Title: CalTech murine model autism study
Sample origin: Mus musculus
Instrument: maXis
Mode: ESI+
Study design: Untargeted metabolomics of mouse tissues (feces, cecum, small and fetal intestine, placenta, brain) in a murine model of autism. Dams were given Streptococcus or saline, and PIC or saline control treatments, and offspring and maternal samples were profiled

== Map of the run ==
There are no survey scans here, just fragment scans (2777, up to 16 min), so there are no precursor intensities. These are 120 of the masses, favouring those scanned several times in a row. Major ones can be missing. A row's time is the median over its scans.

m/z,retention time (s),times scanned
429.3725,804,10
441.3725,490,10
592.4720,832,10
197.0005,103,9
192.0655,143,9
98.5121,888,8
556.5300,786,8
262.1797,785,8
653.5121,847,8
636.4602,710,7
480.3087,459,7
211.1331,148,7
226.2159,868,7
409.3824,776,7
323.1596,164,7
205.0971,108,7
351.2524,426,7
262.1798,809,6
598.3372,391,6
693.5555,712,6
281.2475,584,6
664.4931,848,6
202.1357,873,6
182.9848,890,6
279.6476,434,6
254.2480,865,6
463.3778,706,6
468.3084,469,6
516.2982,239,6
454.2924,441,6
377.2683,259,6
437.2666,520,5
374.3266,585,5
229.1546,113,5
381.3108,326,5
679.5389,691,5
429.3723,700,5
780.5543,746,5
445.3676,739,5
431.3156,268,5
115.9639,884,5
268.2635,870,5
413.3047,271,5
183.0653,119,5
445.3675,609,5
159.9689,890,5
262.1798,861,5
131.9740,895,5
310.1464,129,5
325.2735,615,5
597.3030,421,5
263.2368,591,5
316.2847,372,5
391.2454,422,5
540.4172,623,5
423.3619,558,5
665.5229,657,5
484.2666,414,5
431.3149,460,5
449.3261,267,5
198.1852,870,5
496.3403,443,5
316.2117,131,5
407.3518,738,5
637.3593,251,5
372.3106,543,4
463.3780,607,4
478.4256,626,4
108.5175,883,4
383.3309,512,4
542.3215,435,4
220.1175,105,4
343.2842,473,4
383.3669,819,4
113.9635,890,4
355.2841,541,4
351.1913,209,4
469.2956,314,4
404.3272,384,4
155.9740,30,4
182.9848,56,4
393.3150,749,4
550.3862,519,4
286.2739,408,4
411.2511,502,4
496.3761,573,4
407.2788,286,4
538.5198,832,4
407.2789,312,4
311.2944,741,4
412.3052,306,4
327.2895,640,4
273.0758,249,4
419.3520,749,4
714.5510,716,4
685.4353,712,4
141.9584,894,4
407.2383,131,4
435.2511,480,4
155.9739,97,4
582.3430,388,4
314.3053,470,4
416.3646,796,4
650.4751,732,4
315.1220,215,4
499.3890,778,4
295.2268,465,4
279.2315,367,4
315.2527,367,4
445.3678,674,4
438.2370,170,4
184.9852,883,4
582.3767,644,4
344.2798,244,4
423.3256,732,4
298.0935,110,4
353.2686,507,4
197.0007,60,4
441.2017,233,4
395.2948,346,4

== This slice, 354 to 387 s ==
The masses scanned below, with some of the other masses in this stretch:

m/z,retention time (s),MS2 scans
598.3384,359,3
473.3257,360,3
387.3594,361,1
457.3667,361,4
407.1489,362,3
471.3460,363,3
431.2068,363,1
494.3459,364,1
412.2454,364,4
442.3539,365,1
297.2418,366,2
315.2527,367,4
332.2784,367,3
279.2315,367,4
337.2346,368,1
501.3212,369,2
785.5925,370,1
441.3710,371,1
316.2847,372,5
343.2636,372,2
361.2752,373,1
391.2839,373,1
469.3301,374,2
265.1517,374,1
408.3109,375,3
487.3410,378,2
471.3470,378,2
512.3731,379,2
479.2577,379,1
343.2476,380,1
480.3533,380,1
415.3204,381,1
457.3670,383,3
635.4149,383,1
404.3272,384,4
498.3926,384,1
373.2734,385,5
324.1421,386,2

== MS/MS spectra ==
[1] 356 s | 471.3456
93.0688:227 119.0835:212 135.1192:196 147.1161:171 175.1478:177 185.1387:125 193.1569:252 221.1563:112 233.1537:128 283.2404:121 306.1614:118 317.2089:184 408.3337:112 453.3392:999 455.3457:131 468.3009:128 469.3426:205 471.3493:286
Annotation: Tentative composition C30H47O4+.

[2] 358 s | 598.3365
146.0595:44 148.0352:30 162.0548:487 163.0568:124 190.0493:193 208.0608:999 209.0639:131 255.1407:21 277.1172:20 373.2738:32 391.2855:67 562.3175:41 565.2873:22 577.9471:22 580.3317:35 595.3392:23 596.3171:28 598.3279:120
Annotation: Tentative composition C34H48NO8+. This scan alone may not settle the call.
Annotated peaks: 562.3175 C34H44NO6+ loss of 2 H2O | 391.2855 C24H39O4+ | 208.0608 C10H10NO4+ | 190.0493 C10H8NO3+ | 162.0548 C9H8NO2+ | 146.0595 C9H8NO+

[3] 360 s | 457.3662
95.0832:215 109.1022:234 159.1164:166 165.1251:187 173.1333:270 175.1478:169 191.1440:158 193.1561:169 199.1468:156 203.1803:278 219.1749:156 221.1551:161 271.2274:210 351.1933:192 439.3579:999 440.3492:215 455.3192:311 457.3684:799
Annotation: Tentative composition C30H49O3+.
Annotated peaks: 457.3684 C30H49O3+ (precursor) | 439.3579 C30H47O2+ loss of H2O | 271.2274 C16H31O3+ loss of C14H18 | 219.1749 C15H23O+ | 203.1803 C15H23+ | 175.1478 C13H19+ | 173.1333 C13H17+ | 159.1164 C12H15+

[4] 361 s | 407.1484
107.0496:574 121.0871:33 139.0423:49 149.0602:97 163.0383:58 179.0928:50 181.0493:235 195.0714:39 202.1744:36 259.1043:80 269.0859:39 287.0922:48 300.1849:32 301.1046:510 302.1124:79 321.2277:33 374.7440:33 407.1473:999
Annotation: C24H23O6+; most likely C24H22O6 as [M+H]+. No structure assigned.
Ranked candidates for C24H22O6 [M+H]+: COc1ccc(C2c3ccc(O)cc3OCC2c2ccc(O)cc2)c(O)c1C(C)=O, p=0.32 | COc1cc(O)c(C(C)=O)cc1C1CC(c2ccc(O)cc2)Oc2cc(O)ccc21, p=0.08 | COc1cc(O)c(C(C)=O)cc1C1c2ccc(O)cc2OCC1c1ccc(O)cc1, p=0.07 | COc1ccc(C2CC(c3ccc(O)cc3)Oc3cc(O)ccc32)c(O)c1C(C)=O, p=0.06 | other, p=0.47
Annotated peaks: 407.1473 C24H23O6+ (precursor) | 287.0922 C16H15O5+ loss of C8H8O | 181.0493 C9H9O4+ | 163.0383 C9H7O3+ | 149.0602 C9H9O2+ | 107.0496 C7H7O+

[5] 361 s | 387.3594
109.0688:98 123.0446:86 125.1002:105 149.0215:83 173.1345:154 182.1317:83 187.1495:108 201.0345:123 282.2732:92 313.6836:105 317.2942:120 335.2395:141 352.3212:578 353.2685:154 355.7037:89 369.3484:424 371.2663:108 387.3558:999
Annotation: Mass differences fit H2O to 369.3484.

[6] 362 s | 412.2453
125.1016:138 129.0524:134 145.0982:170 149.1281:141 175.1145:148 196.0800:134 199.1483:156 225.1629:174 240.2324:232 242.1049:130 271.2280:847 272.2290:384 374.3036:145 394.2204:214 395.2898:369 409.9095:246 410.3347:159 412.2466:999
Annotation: [M+H]+ of LPE 13:0, C18H38NO7P (rule-based lipid annotation).
Annotated peaks: 412.2466 C18H39NO7P+ (precursor) | 240.2324 C15H30NO+ loss of C3H9O6P | 225.1629 C17H21+ | 199.1483 C15H19+

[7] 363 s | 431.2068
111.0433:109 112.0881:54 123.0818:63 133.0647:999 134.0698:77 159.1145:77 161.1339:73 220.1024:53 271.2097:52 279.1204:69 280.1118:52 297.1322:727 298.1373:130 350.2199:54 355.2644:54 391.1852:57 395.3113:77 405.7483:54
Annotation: Tentative composition C24H31O7+. This scan alone may not settle the call.
Annotated peaks: 297.1322 C15H21O6+ loss of C9H10O | 133.0647 C9H9O+ | 111.0433 C6H7O2+

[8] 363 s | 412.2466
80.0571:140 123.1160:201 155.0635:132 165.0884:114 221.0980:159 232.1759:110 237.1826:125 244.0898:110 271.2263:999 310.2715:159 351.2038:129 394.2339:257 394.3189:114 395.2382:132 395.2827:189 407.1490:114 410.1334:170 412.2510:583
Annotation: LPE 13:0, C18H38NO7P, [M+H]+; lysophosphatidylethanolamine by its class-specific fragments.
Annotated peaks: 394.2339 C18H37NO6P+ loss of H2O | 271.2263 C16H31O3+ loss of C2H8NO4P | 123.1160 C9H15+

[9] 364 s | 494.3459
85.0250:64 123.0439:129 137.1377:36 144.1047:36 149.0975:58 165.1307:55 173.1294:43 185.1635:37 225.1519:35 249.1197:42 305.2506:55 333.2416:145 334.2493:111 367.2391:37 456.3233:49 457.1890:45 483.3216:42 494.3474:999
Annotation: Tentative composition C28H48NO6+. This scan alone may not settle the call.

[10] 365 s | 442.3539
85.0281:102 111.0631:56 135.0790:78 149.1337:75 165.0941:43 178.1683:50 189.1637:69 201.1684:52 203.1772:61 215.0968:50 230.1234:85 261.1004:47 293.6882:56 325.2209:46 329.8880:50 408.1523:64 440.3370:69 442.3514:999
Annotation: Ion formula C25H48NO5+; adduct and structure open. This scan alone may not settle the call.

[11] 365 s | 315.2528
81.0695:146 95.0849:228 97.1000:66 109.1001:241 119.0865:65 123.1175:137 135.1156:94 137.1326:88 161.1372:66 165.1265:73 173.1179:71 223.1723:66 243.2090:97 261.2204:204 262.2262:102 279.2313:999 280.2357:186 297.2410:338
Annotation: Ion formula C18H35O4+; adduct and structure open.
Annotated peaks: 279.2313 C18H31O2+ loss of 2 H2O | 261.2204 C18H29O+ loss of 3 H2O | 173.1179 C9H17O3+ loss of C9H18O | 165.1265 C11H17O+ | 137.1326 C10H17+ loss of C8H18O4 | 123.1175 C9H15+ loss of C9H20O4 | 119.0865 C9H11+ | 109.1001 C8H13+ | 95.0849 C7H11+ | 81.0695 C6H9+

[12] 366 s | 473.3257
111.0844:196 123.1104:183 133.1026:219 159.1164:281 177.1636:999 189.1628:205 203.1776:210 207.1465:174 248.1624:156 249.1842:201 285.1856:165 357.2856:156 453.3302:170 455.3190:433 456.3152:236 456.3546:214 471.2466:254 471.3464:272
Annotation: Ion formula C29H45O5+; adduct and structure open. Some main peaks are unassigned, so the spectrum may be mixed.

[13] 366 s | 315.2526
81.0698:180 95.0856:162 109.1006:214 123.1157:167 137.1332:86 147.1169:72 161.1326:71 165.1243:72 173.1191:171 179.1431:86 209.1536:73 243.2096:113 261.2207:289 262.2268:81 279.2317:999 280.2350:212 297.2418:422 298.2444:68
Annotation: Ion formula C18H35O4+; adduct and structure open.
Annotated peaks: 297.2418 C18H33O3+ loss of H2O | 279.2317 C18H31O2+ loss of 2 H2O | 261.2207 C18H29O+ loss of 3 H2O | 243.2096 C18H27+ | 161.1326 C12H17+ | 147.1169 C11H15+ | 137.1332 C10H17+ loss of C8H18O4 | 109.1006 C8H13+ | 95.0856 C7H11+ | 81.0698 C6H9+

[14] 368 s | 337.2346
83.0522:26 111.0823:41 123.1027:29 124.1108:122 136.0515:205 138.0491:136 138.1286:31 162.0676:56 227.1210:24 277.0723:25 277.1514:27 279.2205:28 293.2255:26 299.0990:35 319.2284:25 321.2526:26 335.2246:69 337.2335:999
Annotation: Ion formula C18H34NaO4+; adduct and structure open. This ion alone may not settle the call.

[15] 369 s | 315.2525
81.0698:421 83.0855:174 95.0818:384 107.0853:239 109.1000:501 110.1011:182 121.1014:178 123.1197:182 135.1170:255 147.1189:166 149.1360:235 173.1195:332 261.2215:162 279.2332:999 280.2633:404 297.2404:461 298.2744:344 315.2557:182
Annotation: C18H35O4+; most likely C18H34O4 as [M+H]+. No structure assigned.

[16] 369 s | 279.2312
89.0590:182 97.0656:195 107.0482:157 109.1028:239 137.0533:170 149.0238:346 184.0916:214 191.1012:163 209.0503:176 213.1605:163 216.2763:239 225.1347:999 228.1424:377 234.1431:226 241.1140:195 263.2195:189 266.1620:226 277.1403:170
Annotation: Ion formula C18H31O2+; adduct and structure open. This scan alone may not settle the call. Some main peaks are unassigned, so the spectrum may be mixed.

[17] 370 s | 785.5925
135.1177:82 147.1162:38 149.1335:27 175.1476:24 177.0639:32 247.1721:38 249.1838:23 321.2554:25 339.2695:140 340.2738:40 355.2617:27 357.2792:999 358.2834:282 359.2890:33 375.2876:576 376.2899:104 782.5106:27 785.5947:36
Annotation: Ion formula C48H81O8+; adduct and structure open.

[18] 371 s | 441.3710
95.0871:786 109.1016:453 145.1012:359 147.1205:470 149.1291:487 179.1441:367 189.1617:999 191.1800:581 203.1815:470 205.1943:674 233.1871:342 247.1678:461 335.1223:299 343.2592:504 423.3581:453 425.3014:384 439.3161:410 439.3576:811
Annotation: Low-mass fragments fit 145.1012 C11H13+, 109.1016 C8H13+.

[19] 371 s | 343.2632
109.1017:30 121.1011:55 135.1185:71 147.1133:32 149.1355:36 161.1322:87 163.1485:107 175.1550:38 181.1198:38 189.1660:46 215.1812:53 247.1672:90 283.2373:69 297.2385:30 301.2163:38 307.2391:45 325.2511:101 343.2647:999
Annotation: Probably FA 23:6, C23H34O2, as [M+H]+.

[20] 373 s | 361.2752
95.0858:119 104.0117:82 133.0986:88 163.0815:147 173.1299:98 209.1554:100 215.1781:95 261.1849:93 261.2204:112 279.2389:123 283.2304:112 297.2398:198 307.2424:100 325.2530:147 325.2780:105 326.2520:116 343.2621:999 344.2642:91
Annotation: Low-mass fragments fit 95.0858 C7H11+.

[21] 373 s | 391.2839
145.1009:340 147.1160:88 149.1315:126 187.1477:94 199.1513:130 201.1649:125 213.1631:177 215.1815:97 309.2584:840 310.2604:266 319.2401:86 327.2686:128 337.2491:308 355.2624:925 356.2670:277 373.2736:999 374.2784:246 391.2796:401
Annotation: [M+H]+ of C24H38O4; best candidate, uncertain: 12-Ketolithocholic acid, CC(CCC(=O)O)C1CCC2C3CCC4CC(O)CCC4(C)C3CC(=O)C12C.
Ranked candidates for C24H38O4 [M+H]+: 12-Ketolithocholic acid, CC(CCC(=O)O)C1CCC2C3CCC4CC(O)CCC4(C)C3CC(=O)C12C, p=0.51 | CC(CCC(=O)O)C1CCC2C3CCC4CCCCC4(C)C3C(=O)C(O)C12C, p=0.07 | 3beta-Hydroxy-11-oxo-5beta-cholan-24-oic Acid, CC(CCC(=O)O)C1CCC2C3CCC4CC(O)CCC4(C)C3C(=O)CC12C, p=0.04 | 3a,7k-chenodeoxy-cholic-acid, CC(CCC(=O)O)C1CCC2C3C(=O)CC4CC(O)CCC4(C)C3CCC12C, p=0.04 | 7beta-Hydroxy-12-oxo-5beta-cholan-24-oic Acid, CC(CCC(=O)O)C1CCC2C3C(O)CC4CCCCC4(C)C3CC(=O)C12C, p=0.04 | other, p=0.30
Annotated peaks: 391.2796 C24H39O4+ (precursor) | 373.2736 C24H37O3+ loss of H2O | 355.2624 C24H35O2+ loss of 2 H2O | 327.2686 C23H35O+ loss of CH2O2 + H2O | 309.2584 C23H33+ | 213.1631 C16H21+ loss of C8H18O4 | 187.1477 C14H19+ | 149.1315 C11H17+ | 147.1160 C11H15+ | 145.1009 C11H13+

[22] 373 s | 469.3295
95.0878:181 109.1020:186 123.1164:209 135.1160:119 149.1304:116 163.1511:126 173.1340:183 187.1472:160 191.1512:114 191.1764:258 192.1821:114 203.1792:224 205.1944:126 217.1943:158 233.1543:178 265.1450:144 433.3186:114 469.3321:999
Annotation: Ion formula C30H45O4+; adduct and structure open. This scan alone may not settle the call.

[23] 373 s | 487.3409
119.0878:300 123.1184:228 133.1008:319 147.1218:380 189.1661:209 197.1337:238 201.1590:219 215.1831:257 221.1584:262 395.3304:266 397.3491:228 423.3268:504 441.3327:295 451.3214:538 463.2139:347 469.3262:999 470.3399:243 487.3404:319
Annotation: Ion formula C30H47O5+; adduct and structure open.

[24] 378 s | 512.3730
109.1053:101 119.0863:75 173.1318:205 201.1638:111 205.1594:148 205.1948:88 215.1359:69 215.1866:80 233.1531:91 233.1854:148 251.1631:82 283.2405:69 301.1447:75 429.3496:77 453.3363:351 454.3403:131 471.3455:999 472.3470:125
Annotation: Tentative composition C32H50NO4+.
Annotated peaks: 471.3455 C30H47O4+ loss of C2H3N | 453.3363 C30H45O3+ loss of C2H5NO | 233.1531 C15H21O2+ | 205.1948 C15H25+ | 205.1594 C14H21O+ | 201.1638 C15H21+ | 173.1318 C13H17+ | 119.0863 C9H11+

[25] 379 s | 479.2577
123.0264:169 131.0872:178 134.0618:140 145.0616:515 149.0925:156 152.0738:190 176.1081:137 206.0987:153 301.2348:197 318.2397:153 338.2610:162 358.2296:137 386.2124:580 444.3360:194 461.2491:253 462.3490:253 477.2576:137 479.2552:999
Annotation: Tentative composition C25H39N2O5S+. This scan alone may not settle the call.

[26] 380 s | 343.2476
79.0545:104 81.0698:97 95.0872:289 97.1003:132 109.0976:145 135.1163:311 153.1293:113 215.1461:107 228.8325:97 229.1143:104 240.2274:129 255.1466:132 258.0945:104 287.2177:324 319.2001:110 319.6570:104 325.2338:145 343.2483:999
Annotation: Tentative composition C19H35O5+.

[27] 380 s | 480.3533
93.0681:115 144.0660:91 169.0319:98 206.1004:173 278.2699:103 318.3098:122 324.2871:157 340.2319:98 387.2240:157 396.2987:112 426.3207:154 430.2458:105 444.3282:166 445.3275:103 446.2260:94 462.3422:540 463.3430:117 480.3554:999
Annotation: Tentative composition C24H50NO8+.

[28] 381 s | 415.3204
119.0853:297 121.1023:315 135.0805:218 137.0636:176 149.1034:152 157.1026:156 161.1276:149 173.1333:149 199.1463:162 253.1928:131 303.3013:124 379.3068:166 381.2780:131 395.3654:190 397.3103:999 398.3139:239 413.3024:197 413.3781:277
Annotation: Ion formula C27H43O3+; adduct and structure open.

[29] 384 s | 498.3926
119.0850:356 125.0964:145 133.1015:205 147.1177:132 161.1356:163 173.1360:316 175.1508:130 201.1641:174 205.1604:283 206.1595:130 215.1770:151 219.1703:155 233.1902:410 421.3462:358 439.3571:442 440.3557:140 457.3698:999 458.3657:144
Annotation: Tentative composition C32H52NO3+. This ion alone may not settle the call.

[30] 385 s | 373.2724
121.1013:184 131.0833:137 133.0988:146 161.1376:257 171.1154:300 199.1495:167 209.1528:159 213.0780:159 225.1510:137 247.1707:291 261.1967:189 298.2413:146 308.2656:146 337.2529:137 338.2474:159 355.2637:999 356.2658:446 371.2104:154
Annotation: Mass differences fit C2H5NO2 to 298.2413. Low-mass fragments fit 121.1013 C9H13+.

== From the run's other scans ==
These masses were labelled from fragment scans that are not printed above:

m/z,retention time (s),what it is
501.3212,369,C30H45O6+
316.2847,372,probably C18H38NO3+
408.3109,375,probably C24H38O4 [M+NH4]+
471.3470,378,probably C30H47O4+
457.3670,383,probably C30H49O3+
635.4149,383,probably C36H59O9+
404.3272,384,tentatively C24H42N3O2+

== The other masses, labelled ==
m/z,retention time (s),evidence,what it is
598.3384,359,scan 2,tentatively C34H48NO8+
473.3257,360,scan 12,probably C29H45O5+ (the spectrum may be mixed)
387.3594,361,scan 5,unknown
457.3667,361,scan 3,tentatively C30H49O3+
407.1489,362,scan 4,probably C24H22O6 [M+H]+
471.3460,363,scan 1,tentatively C30H47O4+
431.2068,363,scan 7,tentatively C24H31O7+
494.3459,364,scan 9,tentatively C28H48NO6+
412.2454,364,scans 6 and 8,"LPE 13:0, C18H38NO7P [M+H]+"
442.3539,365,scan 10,probably C25H48NO5+
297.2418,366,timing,probably [M+H-H2O]+ of the molecule that gives 315.2527 (C18H34O4)
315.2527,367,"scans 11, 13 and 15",probably C18H34O4 [M+H]+
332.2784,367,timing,probably [M+NH4]+ of the molecule that gives 315.2527 (C18H34O4)
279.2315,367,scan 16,probably C18H31O2+ (the spectrum may be mixed)
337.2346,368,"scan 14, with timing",probably [M+Na]+ of the molecule that gives 315.2527 (C18H34O4)
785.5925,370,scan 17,probably C48H81O8+
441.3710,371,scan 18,unknown
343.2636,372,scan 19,"likely FA 23:6, C23H34O2 [M+H]+"
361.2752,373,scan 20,unknown
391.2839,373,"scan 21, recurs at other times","tentatively 12-Ketolithocholic acid, C24H38O4 [M+H]+ (perhaps background, or a peak's tail)"
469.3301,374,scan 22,probably C30H45O4+
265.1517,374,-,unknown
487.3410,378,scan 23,probably C30H47O5+
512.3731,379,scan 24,tentatively C32H50NO4+
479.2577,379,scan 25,tentatively C25H39N2O5S+
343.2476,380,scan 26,tentatively C19H35O5+
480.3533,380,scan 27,tentatively C24H50NO8+
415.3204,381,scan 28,probably C27H43O3+
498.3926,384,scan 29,tentatively C32H52NO3+
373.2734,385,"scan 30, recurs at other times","unknown (perhaps background, or a peak's tail)"
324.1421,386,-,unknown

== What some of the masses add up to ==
- At 367 s, 4 masses probably come from one molecule, C18H34O4: 315.2527 [M+H]+, 337.2346 [M+Na]+, 332.2784 [M+NH4]+ and 297.2418 [M+H-H2O]+.